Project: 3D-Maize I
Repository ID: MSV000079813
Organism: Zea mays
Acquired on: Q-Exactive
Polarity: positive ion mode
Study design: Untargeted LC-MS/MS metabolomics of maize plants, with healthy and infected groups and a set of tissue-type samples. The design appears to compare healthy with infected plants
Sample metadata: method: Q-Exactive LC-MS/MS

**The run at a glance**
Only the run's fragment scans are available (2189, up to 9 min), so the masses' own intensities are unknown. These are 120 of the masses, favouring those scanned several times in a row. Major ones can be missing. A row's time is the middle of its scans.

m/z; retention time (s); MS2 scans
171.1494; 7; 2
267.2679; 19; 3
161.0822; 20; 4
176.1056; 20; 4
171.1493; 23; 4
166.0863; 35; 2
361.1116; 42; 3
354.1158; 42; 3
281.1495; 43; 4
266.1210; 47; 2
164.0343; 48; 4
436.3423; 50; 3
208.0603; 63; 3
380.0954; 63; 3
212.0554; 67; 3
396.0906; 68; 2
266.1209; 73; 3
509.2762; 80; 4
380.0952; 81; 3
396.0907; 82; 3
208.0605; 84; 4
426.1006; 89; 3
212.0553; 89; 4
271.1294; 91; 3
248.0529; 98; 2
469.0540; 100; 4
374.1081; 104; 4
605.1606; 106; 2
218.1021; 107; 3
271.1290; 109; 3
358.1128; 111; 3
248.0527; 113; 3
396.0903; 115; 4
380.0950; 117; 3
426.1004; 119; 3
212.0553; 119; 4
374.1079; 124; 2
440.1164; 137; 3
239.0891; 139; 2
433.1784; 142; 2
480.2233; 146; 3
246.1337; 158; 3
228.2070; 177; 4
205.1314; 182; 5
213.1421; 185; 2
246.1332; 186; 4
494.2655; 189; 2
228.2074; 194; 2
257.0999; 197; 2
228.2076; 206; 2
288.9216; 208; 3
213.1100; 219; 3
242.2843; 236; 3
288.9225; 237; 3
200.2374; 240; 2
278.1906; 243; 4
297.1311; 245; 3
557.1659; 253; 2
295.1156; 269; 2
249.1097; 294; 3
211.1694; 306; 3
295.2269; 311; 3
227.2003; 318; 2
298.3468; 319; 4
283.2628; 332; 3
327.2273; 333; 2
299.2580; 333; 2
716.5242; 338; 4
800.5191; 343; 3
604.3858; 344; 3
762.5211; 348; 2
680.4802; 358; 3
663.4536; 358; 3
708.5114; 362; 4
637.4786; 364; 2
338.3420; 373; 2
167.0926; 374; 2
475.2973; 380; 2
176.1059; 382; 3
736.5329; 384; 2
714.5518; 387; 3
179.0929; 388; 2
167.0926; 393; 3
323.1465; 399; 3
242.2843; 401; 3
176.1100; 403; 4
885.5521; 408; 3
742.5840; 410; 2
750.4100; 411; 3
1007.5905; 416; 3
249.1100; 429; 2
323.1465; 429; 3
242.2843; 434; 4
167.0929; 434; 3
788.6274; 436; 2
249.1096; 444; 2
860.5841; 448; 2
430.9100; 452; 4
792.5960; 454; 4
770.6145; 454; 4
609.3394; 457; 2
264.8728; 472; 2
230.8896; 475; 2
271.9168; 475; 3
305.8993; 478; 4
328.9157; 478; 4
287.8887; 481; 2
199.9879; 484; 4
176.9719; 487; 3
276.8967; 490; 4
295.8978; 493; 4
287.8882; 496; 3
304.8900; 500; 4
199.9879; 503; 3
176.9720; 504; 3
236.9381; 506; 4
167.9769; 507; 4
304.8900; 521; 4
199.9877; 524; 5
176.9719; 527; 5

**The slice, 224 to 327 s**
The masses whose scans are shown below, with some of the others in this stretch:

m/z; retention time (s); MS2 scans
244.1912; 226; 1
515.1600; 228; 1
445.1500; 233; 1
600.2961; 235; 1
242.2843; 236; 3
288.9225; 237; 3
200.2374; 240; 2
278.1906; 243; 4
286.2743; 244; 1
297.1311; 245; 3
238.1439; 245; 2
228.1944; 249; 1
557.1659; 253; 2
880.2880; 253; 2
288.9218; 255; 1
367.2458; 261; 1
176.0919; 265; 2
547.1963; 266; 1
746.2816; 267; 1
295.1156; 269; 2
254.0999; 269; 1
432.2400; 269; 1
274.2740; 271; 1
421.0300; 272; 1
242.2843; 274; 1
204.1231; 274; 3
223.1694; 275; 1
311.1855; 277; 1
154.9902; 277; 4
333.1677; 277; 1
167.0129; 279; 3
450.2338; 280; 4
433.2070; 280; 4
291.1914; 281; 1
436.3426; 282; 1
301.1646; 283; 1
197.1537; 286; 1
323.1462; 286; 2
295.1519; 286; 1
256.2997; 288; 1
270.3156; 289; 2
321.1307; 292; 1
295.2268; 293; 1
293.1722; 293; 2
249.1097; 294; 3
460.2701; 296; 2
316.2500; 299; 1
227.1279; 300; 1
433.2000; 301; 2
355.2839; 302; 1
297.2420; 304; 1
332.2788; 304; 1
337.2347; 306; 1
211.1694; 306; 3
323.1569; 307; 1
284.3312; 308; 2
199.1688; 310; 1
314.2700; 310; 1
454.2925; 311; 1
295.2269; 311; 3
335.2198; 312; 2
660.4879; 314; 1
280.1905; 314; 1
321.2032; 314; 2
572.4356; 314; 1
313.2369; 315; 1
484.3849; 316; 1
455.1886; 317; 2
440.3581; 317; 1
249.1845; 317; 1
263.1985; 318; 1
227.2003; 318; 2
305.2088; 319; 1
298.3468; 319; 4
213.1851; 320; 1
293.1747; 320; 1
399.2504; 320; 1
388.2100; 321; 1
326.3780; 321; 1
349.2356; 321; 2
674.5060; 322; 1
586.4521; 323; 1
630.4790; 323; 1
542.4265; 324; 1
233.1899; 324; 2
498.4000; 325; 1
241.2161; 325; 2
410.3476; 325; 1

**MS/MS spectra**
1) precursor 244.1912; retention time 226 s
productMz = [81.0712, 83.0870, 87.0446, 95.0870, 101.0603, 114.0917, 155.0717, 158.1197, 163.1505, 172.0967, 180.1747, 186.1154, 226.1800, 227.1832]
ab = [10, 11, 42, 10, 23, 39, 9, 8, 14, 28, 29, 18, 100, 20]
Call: Tentatively N-Undecanoylglycine, CCCCCCCCCCC(=O)NCC(=O)O or a related isomer (C13H25NO3, [M+H]+). Confidence 0.58.
Possible structures for C13H25NO3 [M+H]+ (probability):
- N-Undecanoylglycine, CCCCCCCCCCC(=O)NCC(=O)O, p=43%
- none of these, p=57%
Fragment ions:
- 226.1800 C13H24NO2+ (loss of H2O)
- 180.1747 C12H22N+ (loss of CH2O2 + H2O)
- 172.0967 C8H14NO3+ (loss of C5H12)
- 114.0917 C6H12NO+
- 101.0603 C5H9O2+
- 87.0446 C4H7O2+

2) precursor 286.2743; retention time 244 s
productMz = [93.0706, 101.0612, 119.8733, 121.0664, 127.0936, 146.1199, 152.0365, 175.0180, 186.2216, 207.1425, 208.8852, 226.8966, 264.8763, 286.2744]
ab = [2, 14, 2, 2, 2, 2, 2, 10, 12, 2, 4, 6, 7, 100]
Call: Best ion formula, uncertain: C17H36NO2+.

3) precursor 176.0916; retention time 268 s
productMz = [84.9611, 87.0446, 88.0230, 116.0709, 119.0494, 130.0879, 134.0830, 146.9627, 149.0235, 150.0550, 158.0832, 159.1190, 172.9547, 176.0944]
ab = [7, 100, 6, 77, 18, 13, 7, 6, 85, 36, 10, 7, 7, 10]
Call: C7H14NO4+; most likely C7H13NO4 as [M+H]+. No structure assigned. Confidence 0.86.
Fragment ions:
- 176.0944 C7H14NO4+ precursor
- 116.0709 C5H10NO2+ (loss of C2H4O2)
- 87.0446 C4H7O2+ (loss of C3H7NO2)

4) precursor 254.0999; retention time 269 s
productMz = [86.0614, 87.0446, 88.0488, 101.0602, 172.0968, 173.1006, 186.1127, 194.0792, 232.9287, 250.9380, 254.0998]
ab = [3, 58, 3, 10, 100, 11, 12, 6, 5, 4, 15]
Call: Tentatively 2-[acetyl(2-acetyloxyethyl)amino]ethyl acetate, CC(=O)OCCN(CCOC(C)=O)C(C)=O (C10H17NO5, [M+Na]+). Confidence 0.64.
Possible structures for C10H17NO5 [M+Na]+ (probability):
- 2-[acetyl(2-acetyloxyethyl)amino]ethyl acetate, CC(=O)OCCN(CCOC(C)=O)C(C)=O, p=64%
- none of these, p=36%
Fragment ions:
- 254.0998 C10H17NNaO5+ precursor
- 194.0792 C8H13NNaO3+ (loss of C2H4O2)
- 186.1127 C9H16NO3+ (loss of CHNaO2)
- 172.0968 C8H14NO3+ (loss of C2H3NaO2)
- 101.0602 C5H9O2+
- 87.0446 C4H7O2+

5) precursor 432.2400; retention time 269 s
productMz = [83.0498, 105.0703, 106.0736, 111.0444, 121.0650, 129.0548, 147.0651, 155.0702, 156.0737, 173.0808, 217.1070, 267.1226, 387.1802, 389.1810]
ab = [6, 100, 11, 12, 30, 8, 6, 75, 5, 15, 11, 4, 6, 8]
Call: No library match. Formula: undetermined. Fragments with one fitting formula: 129.0548 C6H9O3+, 121.0650 C8H9O+, 111.0444 C6H7O2+, 105.0703 C8H9+, 83.0498 C5H7O+.

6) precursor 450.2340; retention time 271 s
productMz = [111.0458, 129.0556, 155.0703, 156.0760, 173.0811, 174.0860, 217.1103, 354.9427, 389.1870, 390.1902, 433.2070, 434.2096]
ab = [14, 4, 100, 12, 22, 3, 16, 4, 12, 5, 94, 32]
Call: [M+NH4]+ of C20H32O10, probably 1,4,7,14,17,20-hexaoxacyclohexacosane-8,13,21,26-tetrone, O=C1CCCCC(=O)OCCOCCOC(=O)CCCCC(=O)OCCOCCO1. Confidence 0.74.
Possible structures for C20H32O10 [M+NH4]+ (probability):
- 1,4,7,14,17,20-hexaoxacyclohexacosane-8,13,21,26-tetrone, O=C1CCCCC(=O)OCCOCCOC(=O)CCCCC(=O)OCCOCCO1, p=74%
- none of these, p=26%
Fragment ions:
- 433.2070 C20H33O10+ (loss of NH3)
- 217.1103 C13H15NO2+•
- 173.0811 C8H13O4+
- 155.0703 C8H11O3+

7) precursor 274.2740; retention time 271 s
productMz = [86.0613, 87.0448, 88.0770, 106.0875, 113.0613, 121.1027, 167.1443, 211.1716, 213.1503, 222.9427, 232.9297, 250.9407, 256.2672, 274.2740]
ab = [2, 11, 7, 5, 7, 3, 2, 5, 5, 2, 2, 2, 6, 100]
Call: Ion formula C16H36NO2+; adduct and structure open.

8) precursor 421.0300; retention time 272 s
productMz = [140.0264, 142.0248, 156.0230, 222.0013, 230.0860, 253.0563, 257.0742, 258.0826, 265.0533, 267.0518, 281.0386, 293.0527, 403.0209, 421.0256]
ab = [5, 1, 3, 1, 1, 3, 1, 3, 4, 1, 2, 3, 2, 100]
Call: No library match. Formula: undetermined. Losses from the precursor: H2O to 403.0209.

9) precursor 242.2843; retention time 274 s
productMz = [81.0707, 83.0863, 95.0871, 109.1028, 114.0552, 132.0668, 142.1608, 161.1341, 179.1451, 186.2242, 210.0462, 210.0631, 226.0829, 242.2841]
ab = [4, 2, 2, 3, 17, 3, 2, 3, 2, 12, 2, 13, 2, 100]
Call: Best ion formula, uncertain: C16H36N+.

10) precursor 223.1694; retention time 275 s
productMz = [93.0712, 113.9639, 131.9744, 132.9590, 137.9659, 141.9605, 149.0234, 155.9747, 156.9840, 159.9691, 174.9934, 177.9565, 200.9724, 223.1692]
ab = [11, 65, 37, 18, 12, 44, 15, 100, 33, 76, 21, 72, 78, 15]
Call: Best ion formula, uncertain: C14H23O2+. A better scan would help confirm this. Much of the strong signal is not assigned to this ion.

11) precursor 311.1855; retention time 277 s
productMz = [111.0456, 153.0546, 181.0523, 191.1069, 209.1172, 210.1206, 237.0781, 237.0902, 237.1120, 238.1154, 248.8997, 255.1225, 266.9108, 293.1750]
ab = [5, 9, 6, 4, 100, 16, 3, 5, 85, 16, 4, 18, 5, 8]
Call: C17H27O5+; most likely C17H26O5 as [M+H]+. No structure assigned. Confidence 0.85.
Fragment ions:
- 293.1750 C17H25O4+ (loss of H2O)
- 237.1120 C13H17O4+ (loss of C4H10O)
- 209.1172 C12H17O3+
- 153.0546 C8H9O3+

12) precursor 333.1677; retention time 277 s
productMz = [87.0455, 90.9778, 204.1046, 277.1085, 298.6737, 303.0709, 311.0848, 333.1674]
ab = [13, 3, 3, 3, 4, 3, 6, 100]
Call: Comes out with scan 11, and the two masses fit one molecule, C17H26O5, as [M+H]+ there and [M+Na]+ here. That would make the ion C17H26NaO5+.

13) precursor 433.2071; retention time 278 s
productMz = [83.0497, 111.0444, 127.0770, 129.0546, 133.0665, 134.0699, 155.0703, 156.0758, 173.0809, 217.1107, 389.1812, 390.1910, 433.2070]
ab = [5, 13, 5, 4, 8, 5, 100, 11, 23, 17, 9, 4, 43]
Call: Tentatively 1,4,7,14,17,20-hexaoxacyclohexacosane-8,13,21,26-tetrone, O=C1CCCCC(=O)OCCOCCOC(=O)CCCCC(=O)OCCOCCO1 (C20H32O10, [M+H]+). Confidence 0.67.
Possible structures for C20H32O10 [M+H]+ (probability):
- 1,4,7,14,17,20-hexaoxacyclohexacosane-8,13,21,26-tetrone, O=C1CCCCC(=O)OCCOCCOC(=O)CCCCC(=O)OCCOCCO1, p=67%
- none of these, p=33%
Fragment ions:
- 433.2070 C20H33O10+ precursor
- 389.1812 C18H29O9+ (loss of C2H4O)
- 173.0809 C8H13O4+
- 155.0703 C8H11O3+
- 129.0546 C6H9O3+
- 111.0444 C6H7O2+
- 83.0497 C5H7O+

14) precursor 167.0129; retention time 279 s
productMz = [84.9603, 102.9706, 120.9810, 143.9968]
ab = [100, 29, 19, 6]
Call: Reads as inorganic or metal-containing ion. Confidence 0.80.

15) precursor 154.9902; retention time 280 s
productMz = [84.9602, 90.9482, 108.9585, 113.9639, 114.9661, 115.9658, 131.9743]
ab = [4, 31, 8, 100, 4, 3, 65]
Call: Reads as inorganic or metal-containing ion. Confidence 0.80.

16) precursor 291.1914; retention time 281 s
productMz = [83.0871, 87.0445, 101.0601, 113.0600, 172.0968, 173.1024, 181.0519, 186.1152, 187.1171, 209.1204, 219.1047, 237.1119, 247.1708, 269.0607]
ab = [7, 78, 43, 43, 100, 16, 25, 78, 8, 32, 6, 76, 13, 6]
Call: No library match. Ranked ion formulas (unconfirmed): C13H27N2O5+ 0.36. Fragments with one fitting formula: 113.0600 C6H9O2+, 101.0601 C5H9O2+, 87.0445 C4H7O2+.

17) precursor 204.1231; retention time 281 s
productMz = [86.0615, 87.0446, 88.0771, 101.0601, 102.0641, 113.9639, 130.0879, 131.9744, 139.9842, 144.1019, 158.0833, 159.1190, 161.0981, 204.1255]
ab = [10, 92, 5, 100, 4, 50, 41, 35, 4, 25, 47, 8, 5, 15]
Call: Best ion formula, uncertain: C9H18NO4+. A better scan would help confirm this. Confidence 0.86.
Fragment ions:
- 204.1255 C9H18NO4+ precursor
- 144.1019 C7H14NO2+ (loss of C2H4O2)
- 101.0601 C5H9O2+
- 87.0446 C4H7O2+

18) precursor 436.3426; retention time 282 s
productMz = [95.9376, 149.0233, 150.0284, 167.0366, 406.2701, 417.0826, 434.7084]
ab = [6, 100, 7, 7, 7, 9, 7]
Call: Best ion formula, uncertain: C26H46NO4+. Confidence 0.90. Likely class: Benzene and substituted derivatives. A better scan would help confirm this.
Possible structures for C26H42O4 [M+NH4]+ (probability):
- Dinonyl phthalate, CCCCCCCCCOC(=O)c1ccccc1C(=O)OCCCCCCCCC, p=23%
- 2-octadecoxycarbonylbenzoic acid, CCCCCCCCCCCCCCCCCCOC(=O)c1ccccc1C(=O)O, p=6%
- Octyl decyl phthalate, CCCCCCCCCCOC(=O)c1ccccc1C(=O)OCCCCCCCC, p=5%
- 2-(16-methylheptadecan-7-yloxycarbonyl)benzoic acid, CCCCCCC(CCCCCCCCC(C)C)OC(=O)c1ccccc1C(=O)O, p=4%
- none of these, p=62%
Fragment ions:
- 149.0233 C8H5O3+

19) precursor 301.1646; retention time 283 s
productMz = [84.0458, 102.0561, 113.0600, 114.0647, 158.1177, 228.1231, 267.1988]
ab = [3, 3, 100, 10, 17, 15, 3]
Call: Best ion formula, uncertain: C15H25O6+. This ion alone may not settle the call. Confidence 0.81.
Fragment ions:
- 113.0600 C6H9O2+

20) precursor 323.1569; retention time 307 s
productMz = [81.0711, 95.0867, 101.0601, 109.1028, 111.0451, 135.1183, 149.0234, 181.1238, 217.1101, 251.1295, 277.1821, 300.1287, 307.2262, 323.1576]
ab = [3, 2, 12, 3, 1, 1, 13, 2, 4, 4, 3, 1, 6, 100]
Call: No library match. Formula: undetermined. Fragments with one fitting formula: 101.0601 C5H9O2+.

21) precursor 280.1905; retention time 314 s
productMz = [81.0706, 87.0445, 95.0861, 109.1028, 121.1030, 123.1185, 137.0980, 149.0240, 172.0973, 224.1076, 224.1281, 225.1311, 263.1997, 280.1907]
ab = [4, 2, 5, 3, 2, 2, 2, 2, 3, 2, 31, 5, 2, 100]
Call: Best ion formula, uncertain: C16H26NO3+. This ion alone may not settle the call. Confidence 0.70.
Fragment ions:
- 280.1907 C16H26NO3+ precursor
- 224.1281 C12H18NO3+ (loss of C4H8)
- 172.0973 C8H14NO3+
- 149.0240 C8H5O3+
- 95.0861 C7H11+
- 87.0445 C4H7O2+
- 81.0706 C6H9+

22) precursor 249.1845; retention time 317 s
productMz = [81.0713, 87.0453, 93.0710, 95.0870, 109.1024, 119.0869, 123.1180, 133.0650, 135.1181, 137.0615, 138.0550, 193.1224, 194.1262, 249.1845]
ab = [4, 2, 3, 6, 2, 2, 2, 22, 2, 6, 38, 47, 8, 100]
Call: C16H25O2+; most likely C16H24O2 as [M+H]+. No structure assigned. Confidence 0.72.
Fragment ions:
- 249.1845 C16H25O2+ precursor
- 193.1224 C12H17O2+ (loss of C4H8)
- 135.1181 C10H15+
- 133.0650 C9H9O+
- 123.1180 C9H15+
- 109.1024 C8H13+
- 93.0710 C7H9+

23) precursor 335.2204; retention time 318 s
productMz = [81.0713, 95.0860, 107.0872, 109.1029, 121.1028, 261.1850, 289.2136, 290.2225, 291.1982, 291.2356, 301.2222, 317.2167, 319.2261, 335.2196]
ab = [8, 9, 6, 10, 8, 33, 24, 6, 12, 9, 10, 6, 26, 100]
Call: Best ion formula, uncertain: C18H32NaO4+.

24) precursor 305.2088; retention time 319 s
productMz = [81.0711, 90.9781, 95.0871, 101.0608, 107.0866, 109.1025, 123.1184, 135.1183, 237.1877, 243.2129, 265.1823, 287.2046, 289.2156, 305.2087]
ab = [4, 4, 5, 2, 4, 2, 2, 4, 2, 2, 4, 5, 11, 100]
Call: Best ion formula, uncertain: C17H30NaO3+. This ion alone may not settle the call.

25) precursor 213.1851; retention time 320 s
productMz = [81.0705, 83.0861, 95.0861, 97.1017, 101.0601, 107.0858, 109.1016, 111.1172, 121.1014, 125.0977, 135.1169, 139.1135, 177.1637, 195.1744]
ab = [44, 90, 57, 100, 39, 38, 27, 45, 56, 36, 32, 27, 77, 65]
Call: Tentatively delta-Tridecalactone, CCCCCCCCC1CCCC(=O)O1 or a related isomer (C13H24O2, [M+H]+). Confidence 0.59.
Fragment ions:
- 195.1744 C13H23O+ (loss of H2O)
- 177.1637 C13H21+ (loss of 2 H2O)
- 135.1169 C10H15+
- 111.1172 C8H15+
- 109.1016 C8H13+
- 107.0858 C8H11+
- 101.0601 C5H9O2+
- 97.1017 C7H13+
- 95.0861 C7H11+
- 83.0861 C6H11+
- 81.0705 C6H9+

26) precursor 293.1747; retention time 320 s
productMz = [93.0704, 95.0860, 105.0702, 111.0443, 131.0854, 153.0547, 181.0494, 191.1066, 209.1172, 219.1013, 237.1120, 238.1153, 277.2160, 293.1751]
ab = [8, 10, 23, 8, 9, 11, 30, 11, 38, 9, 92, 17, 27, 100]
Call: C17H25O4+; most likely C17H24O4 as [M+H]+. No structure assigned. A better scan would help confirm this. Confidence 0.73.
Fragment ions:
- 293.1751 C17H25O4+ precursor
- 237.1120 C13H17O4+ (loss of C4H8)
- 209.1172 C12H17O3+ (loss of C5H8O)
- 191.1066 C12H15O2+
- 181.0494 C9H9O4+
- 153.0547 C8H9O3+
- 131.0854 C10H11+
- 111.0443 C6H7O2+
- 105.0702 C8H9+
- 95.0860 C7H11+
- 93.0704 C7H9+

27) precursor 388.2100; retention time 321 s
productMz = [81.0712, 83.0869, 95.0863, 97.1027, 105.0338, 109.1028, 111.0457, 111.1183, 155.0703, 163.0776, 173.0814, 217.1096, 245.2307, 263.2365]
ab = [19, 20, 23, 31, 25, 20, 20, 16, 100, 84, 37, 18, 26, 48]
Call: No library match. Formula: undetermined. Fragments with one fitting formula: 173.0814 C8H13O4+, 155.0703 C8H11O3+, 95.0863 C7H11+.

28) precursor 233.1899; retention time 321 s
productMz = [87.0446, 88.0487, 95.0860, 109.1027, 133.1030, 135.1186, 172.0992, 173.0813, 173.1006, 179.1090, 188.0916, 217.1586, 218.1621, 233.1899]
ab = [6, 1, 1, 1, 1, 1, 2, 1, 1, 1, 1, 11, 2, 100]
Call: C16H25O+; most likely C16H24O as [M+H]+. No structure assigned.

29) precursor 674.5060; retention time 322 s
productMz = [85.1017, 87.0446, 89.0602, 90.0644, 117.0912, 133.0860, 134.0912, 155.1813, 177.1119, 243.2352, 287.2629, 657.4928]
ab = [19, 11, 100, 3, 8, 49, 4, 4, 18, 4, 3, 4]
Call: Tentatively CCCCCCCCCCCOCCOCCOCCOCCOCCOCCOCCOCCOCCOCCOCCO or a related isomer (C33H68O12, [M+NH4]+). Confidence 0.62. Likely class: Organooxygen compounds.
Fragment ions:
- 177.1119 C8H17O4+
- 133.0860 C6H13O3+
- 117.0912 C6H13O2+
- 89.0602 C4H9O2+
- 87.0446 C4H7O2+
- 85.1017 C6H13+

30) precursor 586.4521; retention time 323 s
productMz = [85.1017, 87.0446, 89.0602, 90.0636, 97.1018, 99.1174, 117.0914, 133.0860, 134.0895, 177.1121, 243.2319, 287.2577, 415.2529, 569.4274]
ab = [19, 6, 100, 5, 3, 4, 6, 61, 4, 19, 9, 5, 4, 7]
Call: [M+NH4]+ of C29H60O10; probably CCCCCCCCCCCOCCOCCOCCOCCOCCOCCOCCOCCOCCO or a near isomer. Confidence 0.70.
Fragment ions:
- 569.4274 C29H61O10+ (loss of NH3)
- 243.2319 C15H31O2+
- 177.1121 C8H17O4+
- 133.0860 C6H13O3+
- 117.0914 C6H13O2+
- 89.0602 C4H9O2+
- 87.0446 C4H7O2+
- 85.1017 C6H13+

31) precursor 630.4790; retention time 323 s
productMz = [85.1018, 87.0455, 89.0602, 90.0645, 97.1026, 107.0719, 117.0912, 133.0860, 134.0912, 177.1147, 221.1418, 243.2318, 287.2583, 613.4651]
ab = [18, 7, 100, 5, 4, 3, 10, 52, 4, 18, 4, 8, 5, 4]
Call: Tentatively CCCCCCCCCCCOCCOCCOCCOCCOCCOCCOCCOCCOCCOCCO or a related isomer (C31H64O11, [M+NH4]+). Confidence 0.58.
Fragment ions:
- 287.2583 C17H35O3+
- 243.2318 C15H31O2+
- 177.1147 C11H15NO+•
- 133.0860 C6H13O3+
- 117.0912 C6H13O2+
- 89.0602 C4H9O2+
- 85.1018 C6H13+

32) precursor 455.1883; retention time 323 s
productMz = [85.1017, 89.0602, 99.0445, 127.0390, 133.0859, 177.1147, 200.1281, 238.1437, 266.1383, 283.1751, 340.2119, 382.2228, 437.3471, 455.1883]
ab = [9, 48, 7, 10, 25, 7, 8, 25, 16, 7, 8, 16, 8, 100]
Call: Tentatively 1,4,7,14,17,20-hexaoxacyclohexacosane-8,13,21,26-tetrone, O=C1CCCCC(=O)OCCOCCOC(=O)CCCCC(=O)OCCOCCO1 (C20H32O10, [M+Na]+). This ion alone may not settle the call. Confidence 0.58.
Fragment ions:
- 455.1883 C20H32NaO10+ precursor
- 283.1751 C12H27O7+
- 133.0859 C6H13O3+
- 127.0390 C6H7O3+
- 99.0445 C5H7O2+
- 89.0602 C4H9O2+
- 85.1017 C6H13+

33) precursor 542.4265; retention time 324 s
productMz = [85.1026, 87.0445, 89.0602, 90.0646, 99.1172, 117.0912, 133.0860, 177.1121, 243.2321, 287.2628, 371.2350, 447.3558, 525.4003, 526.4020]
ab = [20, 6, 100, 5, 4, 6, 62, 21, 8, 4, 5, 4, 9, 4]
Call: Tentatively CCCCCCCCCCCOCCOCCOCCOCCOCCOCCOCCOCCO or a related isomer (C27H56O9, [M+NH4]+). Confidence 0.51.
Fragment ions:
- 525.4003 C27H57O9+ (loss of NH3)
- 243.2321 C15H31O2+
- 177.1121 C8H17O4+
- 133.0860 C6H13O3+
- 117.0912 C6H13O2+
- 89.0602 C4H9O2+
- 87.0445 C4H7O2+

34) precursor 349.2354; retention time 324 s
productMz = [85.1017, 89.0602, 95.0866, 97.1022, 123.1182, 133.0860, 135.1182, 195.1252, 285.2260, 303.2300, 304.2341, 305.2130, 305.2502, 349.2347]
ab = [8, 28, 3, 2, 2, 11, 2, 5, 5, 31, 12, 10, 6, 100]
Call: C19H34NaO4+; most likely C19H34O4 as [M+Na]+. No structure assigned. A better scan would help confirm this. Confidence 0.72.
Fragment ions:
- 349.2347 C19H34NaO4+ precursor
- 303.2300 C18H32NaO2+ (loss of CH2O2)
- 135.1182 C10H15+
- 123.1182 C9H15+
- 97.1022 C7H13+
- 95.0866 C7H11+
- 85.1017 C6H13+

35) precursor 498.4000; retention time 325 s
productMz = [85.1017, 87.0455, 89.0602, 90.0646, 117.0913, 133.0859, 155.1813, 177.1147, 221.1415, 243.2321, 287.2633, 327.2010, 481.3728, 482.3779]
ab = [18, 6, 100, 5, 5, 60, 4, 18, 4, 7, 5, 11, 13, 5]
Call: Tentatively CCCCCCCCCCCOCCOCCOCCOCCOCCOCCOCCO or a related isomer (C25H52O8, [M+NH4]+). Confidence 0.56.
Fragment ions:
- 243.2321 C15H31O2+
- 177.1147 C11H15NO+•
- 133.0859 C6H13O3+
- 117.0913 C6H13O2+
- 89.0602 C4H9O2+
- 85.1017 C6H13+

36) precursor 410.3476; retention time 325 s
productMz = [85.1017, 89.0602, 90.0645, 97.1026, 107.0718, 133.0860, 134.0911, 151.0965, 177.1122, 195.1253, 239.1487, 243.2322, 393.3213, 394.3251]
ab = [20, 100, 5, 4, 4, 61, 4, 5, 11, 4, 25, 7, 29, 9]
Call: Tentatively 2-[2-[2-[2-(2-undecoxyethoxy)ethoxy]ethoxy]ethoxy]ethanol, CCCCCCCCCCCOCCOCCOCCOCCOCCO or a related isomer (C21H44O6, [M+NH4]+). Confidence 0.66. Likely class: Organooxygen compounds.
Fragment ions:
- 393.3213 C21H45O6+ (loss of NH3)
- 239.1487 C10H23O6+
- 151.0965 C6H15O4+
- 85.1017 C6H13+

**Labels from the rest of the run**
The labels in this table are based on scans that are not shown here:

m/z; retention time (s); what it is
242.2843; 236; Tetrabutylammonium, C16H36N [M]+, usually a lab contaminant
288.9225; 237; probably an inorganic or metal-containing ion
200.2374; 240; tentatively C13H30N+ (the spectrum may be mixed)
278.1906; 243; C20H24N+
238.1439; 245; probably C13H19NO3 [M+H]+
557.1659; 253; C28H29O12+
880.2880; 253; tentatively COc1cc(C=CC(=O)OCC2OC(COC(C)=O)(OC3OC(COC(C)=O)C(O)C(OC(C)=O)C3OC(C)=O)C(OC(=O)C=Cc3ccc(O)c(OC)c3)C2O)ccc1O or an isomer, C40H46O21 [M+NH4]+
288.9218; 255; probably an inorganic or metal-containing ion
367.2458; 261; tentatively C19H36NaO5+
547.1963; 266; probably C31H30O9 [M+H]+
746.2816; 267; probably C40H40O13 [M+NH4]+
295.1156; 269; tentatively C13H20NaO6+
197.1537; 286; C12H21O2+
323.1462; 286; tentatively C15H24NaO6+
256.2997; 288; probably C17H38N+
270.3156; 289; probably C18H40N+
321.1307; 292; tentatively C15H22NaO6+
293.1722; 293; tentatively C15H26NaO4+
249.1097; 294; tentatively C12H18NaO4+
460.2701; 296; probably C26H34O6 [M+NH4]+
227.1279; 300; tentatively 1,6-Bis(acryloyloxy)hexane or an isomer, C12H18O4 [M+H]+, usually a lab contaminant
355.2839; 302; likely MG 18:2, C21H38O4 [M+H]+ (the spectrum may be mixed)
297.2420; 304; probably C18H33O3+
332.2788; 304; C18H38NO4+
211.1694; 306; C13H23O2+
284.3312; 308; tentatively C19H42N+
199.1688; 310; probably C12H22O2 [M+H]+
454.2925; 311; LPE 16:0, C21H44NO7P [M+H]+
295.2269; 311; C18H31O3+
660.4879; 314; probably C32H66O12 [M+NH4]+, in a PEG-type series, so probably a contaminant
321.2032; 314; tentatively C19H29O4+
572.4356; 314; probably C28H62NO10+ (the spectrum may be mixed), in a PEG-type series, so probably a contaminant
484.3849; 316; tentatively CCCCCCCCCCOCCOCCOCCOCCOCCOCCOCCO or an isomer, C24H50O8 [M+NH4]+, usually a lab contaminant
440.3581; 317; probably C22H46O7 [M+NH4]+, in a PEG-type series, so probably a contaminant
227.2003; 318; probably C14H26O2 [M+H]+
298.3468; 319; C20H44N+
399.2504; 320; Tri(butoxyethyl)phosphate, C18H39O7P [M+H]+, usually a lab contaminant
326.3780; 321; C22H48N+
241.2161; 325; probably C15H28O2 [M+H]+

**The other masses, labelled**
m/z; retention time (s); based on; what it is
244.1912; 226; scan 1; tentatively N-Undecanoylglycine or an isomer, C13H25NO3 [M+H]+
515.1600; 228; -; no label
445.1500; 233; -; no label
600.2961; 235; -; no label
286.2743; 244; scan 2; tentatively C17H36NO2+
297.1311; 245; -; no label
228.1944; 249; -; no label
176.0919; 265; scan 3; probably C7H13NO4 [M+H]+
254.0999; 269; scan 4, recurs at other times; tentatively 2-[acetyl(2-acetyloxyethyl)amino]ethyl acetate, C10H17NO5 [M+Na]+, usually a lab contaminant (perhaps background, or a peak's tail)
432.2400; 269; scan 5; no label
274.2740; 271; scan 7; probably C16H36NO2+
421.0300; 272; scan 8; no label
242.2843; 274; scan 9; tentatively C16H36N+
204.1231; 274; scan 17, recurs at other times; tentatively C9H18NO4+ (perhaps background, or a peak's tail)
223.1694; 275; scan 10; tentatively C14H23O2+ (the spectrum may be mixed)
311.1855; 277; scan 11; probably C17H26O5 [M+H]+
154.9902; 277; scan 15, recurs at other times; probably an inorganic or metal-containing ion (perhaps background, or a peak's tail)
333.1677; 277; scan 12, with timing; probably [M+Na]+ of the molecule that gives 311.1855 (C17H26O5)
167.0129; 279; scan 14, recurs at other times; probably an inorganic or metal-containing ion (perhaps background, or a peak's tail)
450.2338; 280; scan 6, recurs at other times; likely 1,4,7,14,17,20-hexaoxacyclohexacosane-8,13,21,26-tetrone, C20H32O10 [M+NH4]+, usually a lab contaminant (perhaps background, or a peak's tail)
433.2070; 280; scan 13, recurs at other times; tentatively 1,4,7,14,17,20-hexaoxacyclohexacosane-8,13,21,26-tetrone, C20H32O10 [M+H]+, usually a lab contaminant (perhaps background, or a peak's tail)
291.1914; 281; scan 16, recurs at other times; no label (perhaps background, or a peak's tail)
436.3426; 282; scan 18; tentatively C26H46NO4+
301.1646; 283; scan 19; tentatively C15H25O6+
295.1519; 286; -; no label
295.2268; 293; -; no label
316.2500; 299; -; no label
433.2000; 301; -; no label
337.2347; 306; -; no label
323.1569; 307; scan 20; no label
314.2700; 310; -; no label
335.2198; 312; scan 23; tentatively C18H32NaO4+
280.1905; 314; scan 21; tentatively C16H26NO3+
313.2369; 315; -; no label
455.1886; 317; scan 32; tentatively 1,4,7,14,17,20-hexaoxacyclohexacosane-8,13,21,26-tetrone, C20H32O10 [M+Na]+, usually a lab contaminant
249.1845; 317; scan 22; probably C16H24O2 [M+H]+
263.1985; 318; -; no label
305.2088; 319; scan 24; tentatively C17H30NaO3+
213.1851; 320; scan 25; tentatively delta-Tridecalactone or an isomer, C13H24O2 [M+H]+
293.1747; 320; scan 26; probably C17H24O4 [M+H]+
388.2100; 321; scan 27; no label
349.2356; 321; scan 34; probably C19H34O4 [M+Na]+
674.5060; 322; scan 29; tentatively CCCCCCCCCCCOCCOCCOCCOCCOCCOCCOCCOCCOCCOCCOCCO or an isomer, C33H68O12 [M+NH4]+, usually a lab contaminant
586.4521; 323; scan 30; likely CCCCCCCCCCCOCCOCCOCCOCCOCCOCCOCCOCCOCCO or an isomer, C29H60O10 [M+NH4]+, usually a lab contaminant
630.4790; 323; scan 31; tentatively CCCCCCCCCCCOCCOCCOCCOCCOCCOCCOCCOCCOCCOCCO or an isomer, C31H64O11 [M+NH4]+, usually a lab contaminant
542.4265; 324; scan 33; tentatively CCCCCCCCCCCOCCOCCOCCOCCOCCOCCOCCOCCO or an isomer, C27H56O9 [M+NH4]+, usually a lab contaminant
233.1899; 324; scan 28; probably C16H24O [M+H]+
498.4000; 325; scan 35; tentatively CCCCCCCCCCCOCCOCCOCCOCCOCCOCCOCCO or an isomer, C25H52O8 [M+NH4]+, usually a lab contaminant
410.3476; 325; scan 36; tentatively 2-[2-[2-[2-(2-undecoxyethoxy)ethoxy]ethoxy]ethoxy]ethanol or an isomer, C21H44O6 [M+NH4]+, usually a lab contaminant

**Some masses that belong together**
- At 277 s, 2 masses probably come from one molecule, C17H26O5: 311.1855 [M+H]+ and 333.1677 [M+Na]+.